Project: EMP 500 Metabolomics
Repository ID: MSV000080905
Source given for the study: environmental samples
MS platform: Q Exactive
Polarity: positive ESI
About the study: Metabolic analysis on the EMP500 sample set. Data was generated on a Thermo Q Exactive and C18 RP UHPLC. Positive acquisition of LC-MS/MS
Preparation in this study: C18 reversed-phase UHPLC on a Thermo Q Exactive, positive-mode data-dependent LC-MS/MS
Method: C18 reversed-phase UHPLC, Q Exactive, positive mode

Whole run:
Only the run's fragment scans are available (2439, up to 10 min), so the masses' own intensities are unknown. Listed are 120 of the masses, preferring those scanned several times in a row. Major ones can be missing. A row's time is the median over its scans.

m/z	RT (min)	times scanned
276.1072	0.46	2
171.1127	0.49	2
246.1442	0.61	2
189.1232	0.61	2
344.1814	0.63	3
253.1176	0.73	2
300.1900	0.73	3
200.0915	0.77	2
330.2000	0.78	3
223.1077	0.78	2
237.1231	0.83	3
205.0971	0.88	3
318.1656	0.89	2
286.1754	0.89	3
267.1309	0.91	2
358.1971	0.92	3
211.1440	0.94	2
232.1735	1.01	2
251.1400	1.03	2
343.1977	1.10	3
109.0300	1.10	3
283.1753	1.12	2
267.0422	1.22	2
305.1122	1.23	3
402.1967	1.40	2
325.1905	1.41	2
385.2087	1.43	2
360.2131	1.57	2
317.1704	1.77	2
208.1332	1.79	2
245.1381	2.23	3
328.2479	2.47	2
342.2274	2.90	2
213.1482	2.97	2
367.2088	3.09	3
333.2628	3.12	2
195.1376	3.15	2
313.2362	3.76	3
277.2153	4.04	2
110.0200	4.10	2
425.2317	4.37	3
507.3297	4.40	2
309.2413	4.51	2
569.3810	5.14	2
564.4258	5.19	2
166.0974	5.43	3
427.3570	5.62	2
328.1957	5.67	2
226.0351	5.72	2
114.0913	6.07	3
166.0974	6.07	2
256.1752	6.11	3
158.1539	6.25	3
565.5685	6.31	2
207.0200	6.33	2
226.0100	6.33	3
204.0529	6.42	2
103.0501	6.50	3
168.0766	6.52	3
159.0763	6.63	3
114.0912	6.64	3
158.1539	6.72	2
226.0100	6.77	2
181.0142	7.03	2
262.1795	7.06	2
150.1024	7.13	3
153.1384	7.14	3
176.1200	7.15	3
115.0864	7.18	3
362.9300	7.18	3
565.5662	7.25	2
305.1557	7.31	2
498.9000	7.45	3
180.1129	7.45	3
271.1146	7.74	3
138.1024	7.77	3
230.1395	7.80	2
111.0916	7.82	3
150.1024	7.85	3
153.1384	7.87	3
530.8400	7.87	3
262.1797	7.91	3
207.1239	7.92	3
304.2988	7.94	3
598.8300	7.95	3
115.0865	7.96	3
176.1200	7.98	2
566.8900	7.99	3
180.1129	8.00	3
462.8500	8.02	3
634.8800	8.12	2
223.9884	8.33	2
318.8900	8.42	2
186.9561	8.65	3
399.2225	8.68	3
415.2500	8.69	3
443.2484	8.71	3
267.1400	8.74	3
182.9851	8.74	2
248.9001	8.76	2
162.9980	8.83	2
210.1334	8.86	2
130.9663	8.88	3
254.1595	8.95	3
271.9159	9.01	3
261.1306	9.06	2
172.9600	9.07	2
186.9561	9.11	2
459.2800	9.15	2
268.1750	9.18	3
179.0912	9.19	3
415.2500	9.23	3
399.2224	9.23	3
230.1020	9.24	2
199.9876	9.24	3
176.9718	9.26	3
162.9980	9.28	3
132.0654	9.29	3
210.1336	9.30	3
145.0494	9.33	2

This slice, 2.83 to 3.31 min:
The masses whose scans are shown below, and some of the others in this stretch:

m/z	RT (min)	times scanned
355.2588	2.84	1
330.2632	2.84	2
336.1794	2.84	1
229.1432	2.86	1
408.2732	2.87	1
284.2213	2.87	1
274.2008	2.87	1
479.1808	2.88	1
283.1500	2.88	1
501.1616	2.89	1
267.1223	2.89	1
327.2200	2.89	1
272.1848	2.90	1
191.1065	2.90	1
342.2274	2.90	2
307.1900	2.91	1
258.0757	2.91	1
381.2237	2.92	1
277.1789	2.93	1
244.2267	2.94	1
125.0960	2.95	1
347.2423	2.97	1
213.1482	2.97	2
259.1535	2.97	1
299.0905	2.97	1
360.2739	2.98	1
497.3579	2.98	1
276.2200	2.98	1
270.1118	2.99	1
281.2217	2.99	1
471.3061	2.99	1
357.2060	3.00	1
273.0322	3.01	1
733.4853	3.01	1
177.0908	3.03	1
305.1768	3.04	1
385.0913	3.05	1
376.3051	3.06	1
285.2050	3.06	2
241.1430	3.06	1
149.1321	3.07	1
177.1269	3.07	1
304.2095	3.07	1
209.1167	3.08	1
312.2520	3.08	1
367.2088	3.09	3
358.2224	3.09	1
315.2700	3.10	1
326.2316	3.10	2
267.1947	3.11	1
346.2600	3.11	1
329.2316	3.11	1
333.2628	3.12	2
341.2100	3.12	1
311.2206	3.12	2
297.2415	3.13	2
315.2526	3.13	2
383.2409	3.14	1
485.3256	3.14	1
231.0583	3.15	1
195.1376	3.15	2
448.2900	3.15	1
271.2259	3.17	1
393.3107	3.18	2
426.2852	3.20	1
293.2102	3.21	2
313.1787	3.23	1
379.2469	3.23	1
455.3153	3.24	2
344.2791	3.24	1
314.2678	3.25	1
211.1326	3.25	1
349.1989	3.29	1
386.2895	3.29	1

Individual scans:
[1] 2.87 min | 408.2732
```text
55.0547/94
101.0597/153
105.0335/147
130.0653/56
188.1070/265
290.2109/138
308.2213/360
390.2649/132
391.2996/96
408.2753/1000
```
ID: The ion is C23H38NO5+. Estimated probability 0.90.
Peak assignments: 408.2753: C23H38NO5+ precursor; 390.2649: C23H36NO4+; 308.2213: C18H30NO3+; 290.2109: C18H28NO2+; 188.1070: C12H14NO+; 130.0653: C9H8N+; 105.0335: C7H5O+; 101.0597: C5H9O2+; 55.0547: C4H7+

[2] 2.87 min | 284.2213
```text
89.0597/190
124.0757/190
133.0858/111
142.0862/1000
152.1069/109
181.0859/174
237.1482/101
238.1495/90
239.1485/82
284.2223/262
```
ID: Ion C16H30NO3+, likely [M+H]+ of C16H29NO3; structure open. Estimated probability 0.82.
Peak assignments: 284.2223: C16H30NO3+ precursor; 152.1069: C9H14NO+; 142.0862: C7H12NO2+; 124.0757: C7H10NO+

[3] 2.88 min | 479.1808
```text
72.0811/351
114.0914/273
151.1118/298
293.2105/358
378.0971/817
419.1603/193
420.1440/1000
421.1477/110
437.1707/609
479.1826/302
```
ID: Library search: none. No confident formula. Mass differences fit C2H2O to 437.1707, C2H4O2 to 419.1603. Fragments with one fitting formula: 151.1118 C10H15O+, 72.0811 C4H10N+.

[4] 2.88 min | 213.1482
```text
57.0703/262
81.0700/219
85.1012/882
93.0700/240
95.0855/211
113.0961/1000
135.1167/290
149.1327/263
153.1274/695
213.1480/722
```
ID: The ion is C12H21O3+. Estimated probability 0.99.
Peak assignments: 213.1480: C12H21O3+ precursor; 153.1274: C10H17O+; 149.1327: C11H17+; 135.1167: C10H15+; 113.0961: C7H13O+; 95.0855: C7H11+; 93.0700: C7H9+; 85.1012: C6H13+; 81.0700: C6H9+; 57.0703: C4H9+

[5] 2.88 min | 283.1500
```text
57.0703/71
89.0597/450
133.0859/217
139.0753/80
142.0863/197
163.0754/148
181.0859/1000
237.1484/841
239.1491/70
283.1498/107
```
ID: Tentative composition C13H24NaO5+. Another ion of the same compound would help confirm this. Estimated probability 0.71.
Peak assignments: 283.1498: C13H24NaO5+ precursor; 181.0859: C10H13O3+; 163.0754: C10H11O2+; 139.0753: C8H11O2+; 133.0859: C6H13O3+; 89.0597: C4H9O2+; 57.0703: C4H9+

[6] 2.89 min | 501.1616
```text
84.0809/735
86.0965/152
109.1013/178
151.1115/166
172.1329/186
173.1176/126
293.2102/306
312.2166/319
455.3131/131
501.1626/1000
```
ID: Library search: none. No confident formula. Fragments with one fitting formula: 173.1176 C9H17O3+, 109.1013 C8H13+, 86.0965 C5H12N+, 84.0809 C5H10N+.

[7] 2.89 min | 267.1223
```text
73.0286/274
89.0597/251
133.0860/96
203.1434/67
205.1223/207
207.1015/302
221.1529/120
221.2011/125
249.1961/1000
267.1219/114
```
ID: Tentative composition C14H19O5+.

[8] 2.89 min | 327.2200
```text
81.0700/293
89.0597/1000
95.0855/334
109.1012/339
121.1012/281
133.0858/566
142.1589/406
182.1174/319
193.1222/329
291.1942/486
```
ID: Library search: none. No confident formula. Fragments with one fitting formula: 142.1589 C9H20N+, 121.1012 C9H13+, 109.1012 C8H13+, 95.0855 C7H11+, 89.0597 C4H9O2+, 81.0700 C6H9+.

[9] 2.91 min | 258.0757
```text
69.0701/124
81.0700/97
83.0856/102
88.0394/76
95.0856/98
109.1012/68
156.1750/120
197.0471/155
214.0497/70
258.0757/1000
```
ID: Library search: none. No confident formula. Fragments with one fitting formula: 95.0856 C7H11+, 88.0394 C3H6NO2+, 83.0856 C6H11+, 81.0700 C6H9+, 69.0701 C5H9+.

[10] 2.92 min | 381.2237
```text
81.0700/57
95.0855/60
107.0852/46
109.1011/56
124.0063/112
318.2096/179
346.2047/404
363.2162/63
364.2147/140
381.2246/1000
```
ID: The ion is C21H33O6+. This scan alone may not settle the call.

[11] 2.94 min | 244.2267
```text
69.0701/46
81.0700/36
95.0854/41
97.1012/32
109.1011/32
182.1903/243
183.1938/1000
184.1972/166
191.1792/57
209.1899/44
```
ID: The ion is C14H30NO2+.

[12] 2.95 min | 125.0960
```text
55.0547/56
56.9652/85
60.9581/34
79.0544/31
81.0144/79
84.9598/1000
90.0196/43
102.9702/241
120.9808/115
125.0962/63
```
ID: The ion is C8H13O+. This scan alone may not settle the call. Much of the strong signal is not assigned to this ion.

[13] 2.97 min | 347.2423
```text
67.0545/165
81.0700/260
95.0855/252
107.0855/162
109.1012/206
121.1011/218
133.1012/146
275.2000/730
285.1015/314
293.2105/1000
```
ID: Ion C18H35O6+, likely [M+H]+ of C18H34O6; structure open. Estimated probability 0.99.
Peak assignments: 293.2105: C18H29O3+; 275.2000: C18H27O2+; 133.1012: C10H13+; 121.1011: C9H13+; 109.1012: C8H13+; 107.0855: C8H11+; 95.0855: C7H11+; 81.0700: C6H9+; 67.0545: C5H7+

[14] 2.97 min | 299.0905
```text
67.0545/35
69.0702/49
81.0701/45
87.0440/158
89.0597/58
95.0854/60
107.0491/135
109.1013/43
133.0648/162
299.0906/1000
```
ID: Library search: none. No confident formula. Fragments with one fitting formula: 109.1013 C8H13+, 95.0854 C7H11+, 89.0597 C4H9O2+, 87.0440 C4H7O2+, 81.0701 C6H9+, 69.0702 C5H9+, 67.0545 C5H7+.

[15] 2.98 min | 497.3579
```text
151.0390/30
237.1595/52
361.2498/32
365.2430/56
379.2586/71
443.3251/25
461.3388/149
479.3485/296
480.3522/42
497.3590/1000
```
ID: Tentative composition C27H49N2O6+. This scan alone may not settle the call. Estimated probability 0.75.
Peak assignments: 497.3590: C27H49N2O6+ precursor; 479.3485: C27H47N2O5+; 461.3388: C27H45N2O4+; 443.3251: C27H43N2O3+; 379.2586: C21H35N2O4+; 365.2430: C20H33N2O4+; 237.1595: C13H21N2O2+; 151.0390: C8H7O3+

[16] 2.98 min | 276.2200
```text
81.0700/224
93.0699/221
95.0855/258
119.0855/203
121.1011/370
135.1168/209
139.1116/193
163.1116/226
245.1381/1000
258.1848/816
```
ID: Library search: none. No confident formula.

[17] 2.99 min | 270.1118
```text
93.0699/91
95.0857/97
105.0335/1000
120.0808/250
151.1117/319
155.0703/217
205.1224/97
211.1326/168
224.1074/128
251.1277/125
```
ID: Likely N-Benzoyl-l-phenylalanine, O=C(NC(Cc1ccccc1)C(=O)O)c1ccccc1 (C16H15NO3, [M+H]+). Estimated probability 0.79.
Chance of each structure for C16H15NO3 [M+H]+: N-Benzoyl-l-phenylalanine, O=C(NC(Cc1ccccc1)C(=O)O)c1ccccc1 (0.79); not listed (0.21)
Peak assignments: 224.1074: C15H14NO+; 155.0703: C8H11O3+; 120.0808: C8H10N+ phenylalanine immonium; 105.0335: C7H5O+ benzoyl; 95.0857: C7H11+; 93.0699: C7H9+ (piece *Cc1ccccc1)

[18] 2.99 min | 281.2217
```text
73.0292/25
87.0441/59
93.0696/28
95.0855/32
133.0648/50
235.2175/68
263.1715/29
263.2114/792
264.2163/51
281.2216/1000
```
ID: Ion C16H29N2O2+, likely [M+H]+ of C16H28N2O2; structure open. Estimated probability 0.91.
Peak assignments: 281.2216: C16H29N2O2+ precursor; 263.2114: C16H27N2O+; 235.2175: C15H27N2+; 133.0648: C9H9O+; 95.0855: C7H11+; 87.0441: C4H7O2+

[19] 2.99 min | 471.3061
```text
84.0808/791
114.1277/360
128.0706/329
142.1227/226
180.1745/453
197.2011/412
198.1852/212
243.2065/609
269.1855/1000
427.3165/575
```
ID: Tentative composition C24H43N2O7+. This scan alone may not settle the call. Estimated probability 0.76.
Peak assignments: 427.3165: C23H43N2O5+; 269.1855: C14H25N2O3+; 243.2065: C13H27N2O2+; 198.1852: C12H24NO+; 197.2011: C12H25N2+; 180.1745: C12H22N+; 142.1227: C8H16NO+; 128.0706: C6H10NO2+; 114.1277: C7H16N+; 84.0808: C5H10N+

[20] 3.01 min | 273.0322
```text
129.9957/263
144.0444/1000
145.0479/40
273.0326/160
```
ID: Likely Indolokine A5, O=C(O)c1csc(C(=O)c2c[nH]c3ccccc23)n1 (C13H8N2O3S, [M+H]+). Estimated probability 0.74. Likely class: Indoles and derivatives.
Chance of each structure for C13H8N2O3S [M+H]+: Indolokine A5, O=C(O)c1csc(C(=O)c2c[nH]c3ccccc23)n1 (0.74); 1H-indole-3-carbonyl 1,3-thiazole-4-carboxylate, O=C(OC(=O)c1c[nH]c2ccccc12)c1cscn1 (0.03); not listed (0.23)
Peak assignments: 273.0326: C13H9N2O3S+ precursor; 144.0444: C9H6NO+ (piece *C(=O)c1c[nH]c2ccccc12); 129.9957: C4H4NO2S+ (piece *c1nc(C(=O)O)cs1)

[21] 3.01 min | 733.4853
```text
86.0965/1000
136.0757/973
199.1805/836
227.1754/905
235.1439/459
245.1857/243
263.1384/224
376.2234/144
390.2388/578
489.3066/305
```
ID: Ion C38H65N6O8+, likely [M+H]+ of C38H64N6O8; structure open. Estimated probability 0.80.
Chance of each structure for C38H64N6O8 [M+H]+: CCC(C)C(NC(=O)C(Cc1ccc(O)cc1)NC(=O)C(NC(=O)C(CC(C)C)NC(=O)C(CC(C)C)NC(=O)C(N)CC(C)C)C(C)C)C(=O)O (0.10); CCC(C)C(NC(=O)C(CC(C)C)NC(=O)C(NC(=O)C(N)Cc1ccc(O)cc1)C(C)C)C(=O)NC(C(=O)NC(CC(C)C)C(=O)O)C(C)CC (in silico) (0.05); CCC(C)C(NC(=O)C(CC(C)C)NC(=O)C(CC(C)C)NC(=O)C(CC(C)C)NC(=O)C(NC(=O)C(N)Cc1ccc(O)cc1)C(C)C)C(=O)O (0.05); CCC(C)C(NC(=O)C(N)Cc1ccc(O)cc1)C(=O)NC(C(=O)NC(C(=O)NC(C(=O)NC(CC(C)C)C(=O)O)C(C)CC)C(C)C)C(C)CC (in silico) (0.05); not listed (0.75)
Peak assignments: 489.3066: C26H41N4O5+; 390.2388: C21H32N3O4+; 376.2234: C20H30N3O4+; 263.1384: C14H19N2O3+; 245.1857: C12H25N2O3+; 235.1439: C13H19N2O2+; 227.1754: C12H23N2O2+; 199.1805: C11H23N2O+; 136.0757: C8H10NO+; 86.0965: C5H12N+

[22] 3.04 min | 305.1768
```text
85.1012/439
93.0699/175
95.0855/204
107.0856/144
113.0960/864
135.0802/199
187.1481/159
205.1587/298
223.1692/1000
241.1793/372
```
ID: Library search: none. Candidate ion formulas, none certain: C15H29O4S+ 0.86. If right, neutral C15H28O4S, [M+H]+. Assuming C15H29O4S+: peaks explained: 241.1793 C14H25O3+, 223.1692 C14H23O2+, 205.1587 C14H21O+, 187.1481 C14H19+, 135.0802 C9H11O+, 113.0960 C7H13O+, 107.0856 C8H11+, 95.0855 C7H11+, 93.0699 C7H9+, 85.1012 C6H13+.

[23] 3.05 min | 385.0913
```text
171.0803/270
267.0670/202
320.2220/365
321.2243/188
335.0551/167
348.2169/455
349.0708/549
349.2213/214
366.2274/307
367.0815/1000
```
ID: Tentative composition C20H17O8+.

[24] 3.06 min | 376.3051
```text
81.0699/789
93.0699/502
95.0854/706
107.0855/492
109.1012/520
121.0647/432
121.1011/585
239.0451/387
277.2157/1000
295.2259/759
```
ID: The ion is C20H42NO5+. Another ion of the same compound would help confirm this. Estimated probability 0.96.
Peak assignments: 295.2259: C18H31O3+; 277.2157: C18H29O2+; 121.1011: C9H13+; 121.0647: C8H9O+; 109.1012: C8H13+; 107.0855: C8H11+; 95.0854: C7H11+; 93.0699: C7H9+; 81.0699: C6H9+

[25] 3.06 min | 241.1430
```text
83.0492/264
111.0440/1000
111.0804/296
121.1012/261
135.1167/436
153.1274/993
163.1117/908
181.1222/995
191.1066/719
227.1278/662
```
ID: Ion C13H21O4+, likely [M+H]+ of C13H20O4; structure open. Estimated probability 0.71.
Chance of each structure for C13H20O4 [M+H]+: methyl 7-(3-hydroxy-5-oxocyclopenten-1-yl)heptanoate, COC(=O)CCCCCCC1=CC(O)CC1=O (0.09); methyl 7-(2,5-dioxocyclopentyl)heptanoate, COC(=O)CCCCCCC1C(=O)CCC1=O (0.09); methyl 7-(2-methyl-5-oxo-2H-furan-4-yl)heptanoate, COC(=O)CCCCCCC1=CC(C)OC1=O (0.04); methyl 7-(4-hydroxy-5-oxocyclopenten-1-yl)heptanoate, COC(=O)CCCCCCC1=CCC(O)C1=O (0.04); not listed (0.74)
Peak assignments: 227.1278: C12H19O4+; 191.1066: C12H15O2+; 181.1222: C11H17O2+; 163.1117: C11H15O+; 153.1274: C10H17O+; 135.1167: C10H15+; 121.1012: C9H13+; 111.0804: C7H11O+; 111.0440: C6H7O2+; 83.0492: C5H7O+

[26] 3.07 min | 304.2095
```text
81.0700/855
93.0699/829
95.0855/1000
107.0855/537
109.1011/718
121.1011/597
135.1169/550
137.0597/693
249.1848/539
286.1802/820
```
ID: Tentative composition C15H30NO5+. This scan alone may not settle the call. Estimated probability 0.65.
Peak assignments: 137.0597: C8H9O2+; 135.1169: C10H15+; 121.1011: C9H13+; 109.1011: C8H13+; 107.0855: C8H11+; 95.0855: C7H11+; 93.0699: C7H9+; 81.0700: C6H9+

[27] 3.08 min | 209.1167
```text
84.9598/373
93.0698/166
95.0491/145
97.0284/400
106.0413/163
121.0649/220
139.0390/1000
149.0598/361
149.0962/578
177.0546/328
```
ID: The ion is C12H17O3+. Estimated probability 0.99.
Peak assignments: 149.0962: C10H13O+; 149.0598: C9H9O2+; 139.0390: C7H7O3+; 121.0649: C8H9O+; 106.0413: C7H6O+•; 97.0284: C5H5O2+; 95.0491: C6H7O+; 93.0698: C7H9+

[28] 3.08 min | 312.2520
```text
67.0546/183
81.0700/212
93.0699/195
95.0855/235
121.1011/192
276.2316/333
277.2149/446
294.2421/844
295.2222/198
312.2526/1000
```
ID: The ion is C18H34NO3+. Estimated probability 1.00.
Peak assignments: 312.2526: C18H34NO3+ precursor; 294.2421: C18H32NO2+; 277.2149: C18H29O2+; 276.2316: C18H30NO+; 121.1011: C9H13+; 95.0855: C7H11+; 93.0699: C7H9+; 81.0700: C6H9+; 67.0546: C5H7+

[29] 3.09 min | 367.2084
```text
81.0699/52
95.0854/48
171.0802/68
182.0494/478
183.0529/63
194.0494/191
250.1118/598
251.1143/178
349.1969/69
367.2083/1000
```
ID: Tentative composition C18H32NaO6+. This scan alone may not settle the call. Much of the strong signal is not assigned to this ion.

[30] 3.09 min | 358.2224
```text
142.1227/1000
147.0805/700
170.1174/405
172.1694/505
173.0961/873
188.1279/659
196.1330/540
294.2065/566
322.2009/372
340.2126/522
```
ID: Tentative composition C18H32NO6+. Estimated probability 0.83.
Peak assignments: 340.2126: C18H30NO5+; 322.2009: C18H28NO4+; 294.2065: C17H28NO3+; 196.1330: C11H18NO2+; 188.1279: C9H18NO3+; 173.0961: C12H13O+; 172.1694: C10H22NO+; 170.1174: C9H16NO2+; 147.0805: C10H11O+; 142.1227: C8H16NO+

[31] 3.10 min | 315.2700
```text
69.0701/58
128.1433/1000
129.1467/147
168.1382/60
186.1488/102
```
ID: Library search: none. No confident formula. Fragments with one fitting formula: 69.0701 C5H9+.

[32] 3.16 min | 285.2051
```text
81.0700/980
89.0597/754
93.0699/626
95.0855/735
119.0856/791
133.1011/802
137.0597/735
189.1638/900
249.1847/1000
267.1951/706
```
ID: The ion is C16H29O4+. Estimated probability 1.00.
Peak assignments: 267.1951: C16H27O3+; 249.1847: C16H25O2+; 189.1638: C14H21+; 137.0597: C8H9O2+; 133.1011: C10H13+; 119.0856: C9H11+; 95.0855: C7H11+; 93.0699: C7H9+; 81.0700: C6H9+

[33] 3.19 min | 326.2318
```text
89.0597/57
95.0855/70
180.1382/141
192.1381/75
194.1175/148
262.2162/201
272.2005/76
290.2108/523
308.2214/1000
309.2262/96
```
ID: Ion C18H32NO4+, likely [M+H]+ of C18H31NO4; structure open. Estimated probability 0.93.
Peak assignments: 308.2214: C18H30NO3+; 290.2108: C18H28NO2+; 272.2005: C18H26NO+; 262.2162: C17H28NO+; 194.1175: C11H16NO2+; 192.1381: C12H18NO+; 180.1382: C11H18NO+; 95.0855: C7H11+

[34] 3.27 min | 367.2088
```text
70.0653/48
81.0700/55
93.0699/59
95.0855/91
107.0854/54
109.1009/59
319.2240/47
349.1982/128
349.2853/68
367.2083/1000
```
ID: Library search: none. No confident formula. Mass differences fit H2O to 349.1982. Fragments with one fitting formula: 109.1009 C8H13+, 107.0854 C8H11+, 95.0855 C7H11+, 93.0699 C7H9+, 81.0700 C6H9+, 70.0653 C4H8N+.

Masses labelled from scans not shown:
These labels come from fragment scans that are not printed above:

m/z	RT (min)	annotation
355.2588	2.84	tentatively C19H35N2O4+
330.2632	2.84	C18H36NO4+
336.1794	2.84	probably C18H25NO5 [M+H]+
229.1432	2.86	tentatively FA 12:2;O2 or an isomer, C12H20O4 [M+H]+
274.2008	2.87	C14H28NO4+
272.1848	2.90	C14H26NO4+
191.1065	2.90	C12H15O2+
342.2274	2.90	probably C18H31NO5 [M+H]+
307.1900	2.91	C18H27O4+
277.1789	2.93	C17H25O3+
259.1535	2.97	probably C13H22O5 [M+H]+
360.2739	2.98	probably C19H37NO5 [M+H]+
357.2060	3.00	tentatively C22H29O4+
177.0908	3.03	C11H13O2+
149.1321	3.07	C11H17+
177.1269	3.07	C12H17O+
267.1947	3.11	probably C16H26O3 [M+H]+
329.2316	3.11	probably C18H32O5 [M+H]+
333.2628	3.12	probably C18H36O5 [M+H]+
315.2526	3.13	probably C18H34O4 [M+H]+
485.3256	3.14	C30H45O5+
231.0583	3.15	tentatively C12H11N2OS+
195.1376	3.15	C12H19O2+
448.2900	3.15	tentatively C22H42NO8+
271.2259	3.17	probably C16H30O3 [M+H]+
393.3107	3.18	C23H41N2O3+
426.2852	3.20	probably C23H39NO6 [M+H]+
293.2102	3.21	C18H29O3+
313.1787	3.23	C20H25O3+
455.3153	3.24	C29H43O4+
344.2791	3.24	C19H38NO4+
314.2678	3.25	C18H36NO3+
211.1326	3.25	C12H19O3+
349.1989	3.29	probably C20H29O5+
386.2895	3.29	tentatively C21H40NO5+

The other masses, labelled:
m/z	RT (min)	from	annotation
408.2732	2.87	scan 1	C23H38NO5+
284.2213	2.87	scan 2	probably C16H29NO3 [M+H]+
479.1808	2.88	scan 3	no label
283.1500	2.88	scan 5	tentatively C13H24NaO5+
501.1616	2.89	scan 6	no label
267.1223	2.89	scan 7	tentatively C14H19O5+
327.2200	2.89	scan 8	no label
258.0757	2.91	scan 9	no label
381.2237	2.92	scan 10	probably C21H33O6+
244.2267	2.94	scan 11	probably C14H30NO2+
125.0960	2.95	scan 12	probably C8H13O+ (the spectrum may be mixed)
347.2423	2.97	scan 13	probably C18H34O6 [M+H]+
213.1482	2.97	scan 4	C12H21O3+
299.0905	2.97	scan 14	no label
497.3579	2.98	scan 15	tentatively C27H49N2O6+
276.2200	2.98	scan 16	no label
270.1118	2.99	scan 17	likely N-Benzoyl-l-phenylalanine, C16H15NO3 [M+H]+
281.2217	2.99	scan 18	probably C16H28N2O2 [M+H]+
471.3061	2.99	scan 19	tentatively C24H43N2O7+
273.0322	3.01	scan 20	likely Indolokine A5, C13H8N2O3S [M+H]+
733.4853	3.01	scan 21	probably C38H64N6O8 [M+H]+
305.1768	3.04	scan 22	no label
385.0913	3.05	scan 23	tentatively C20H17O8+
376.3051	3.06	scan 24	probably C20H42NO5+
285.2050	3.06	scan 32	C16H29O4+
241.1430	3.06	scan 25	probably C13H20O4 [M+H]+
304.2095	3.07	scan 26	tentatively C15H30NO5+
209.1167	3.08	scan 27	C12H17O3+
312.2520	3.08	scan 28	C18H34NO3+
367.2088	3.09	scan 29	tentatively C18H32NaO6+ (the spectrum may be mixed)
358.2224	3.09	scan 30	tentatively C18H32NO6+
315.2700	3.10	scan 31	no label
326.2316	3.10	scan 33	probably C18H31NO4 [M+H]+
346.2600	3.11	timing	probably [M+NH4]+ of the molecule that gives 329.2316 (C18H32O5)
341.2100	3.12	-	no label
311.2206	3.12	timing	probably [M+H-H2O]+ of the molecule that gives 329.2316 (C18H32O5)
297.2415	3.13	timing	probably [M+H-2H2O]+ of the molecule that gives 333.2628 (C18H36O5)
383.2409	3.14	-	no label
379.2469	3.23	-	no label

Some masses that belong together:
- At 3.11 min, 3 masses probably come from one molecule, C18H32O5: 329.2316 [M+H]+, 346.2600 [M+NH4]+ and 311.2206 [M+H-H2O]+.
- At 3.12 min, 2 masses probably come from one molecule, C18H36O5: 333.2628 [M+H]+ and 297.2415 [M+H-2H2O]+.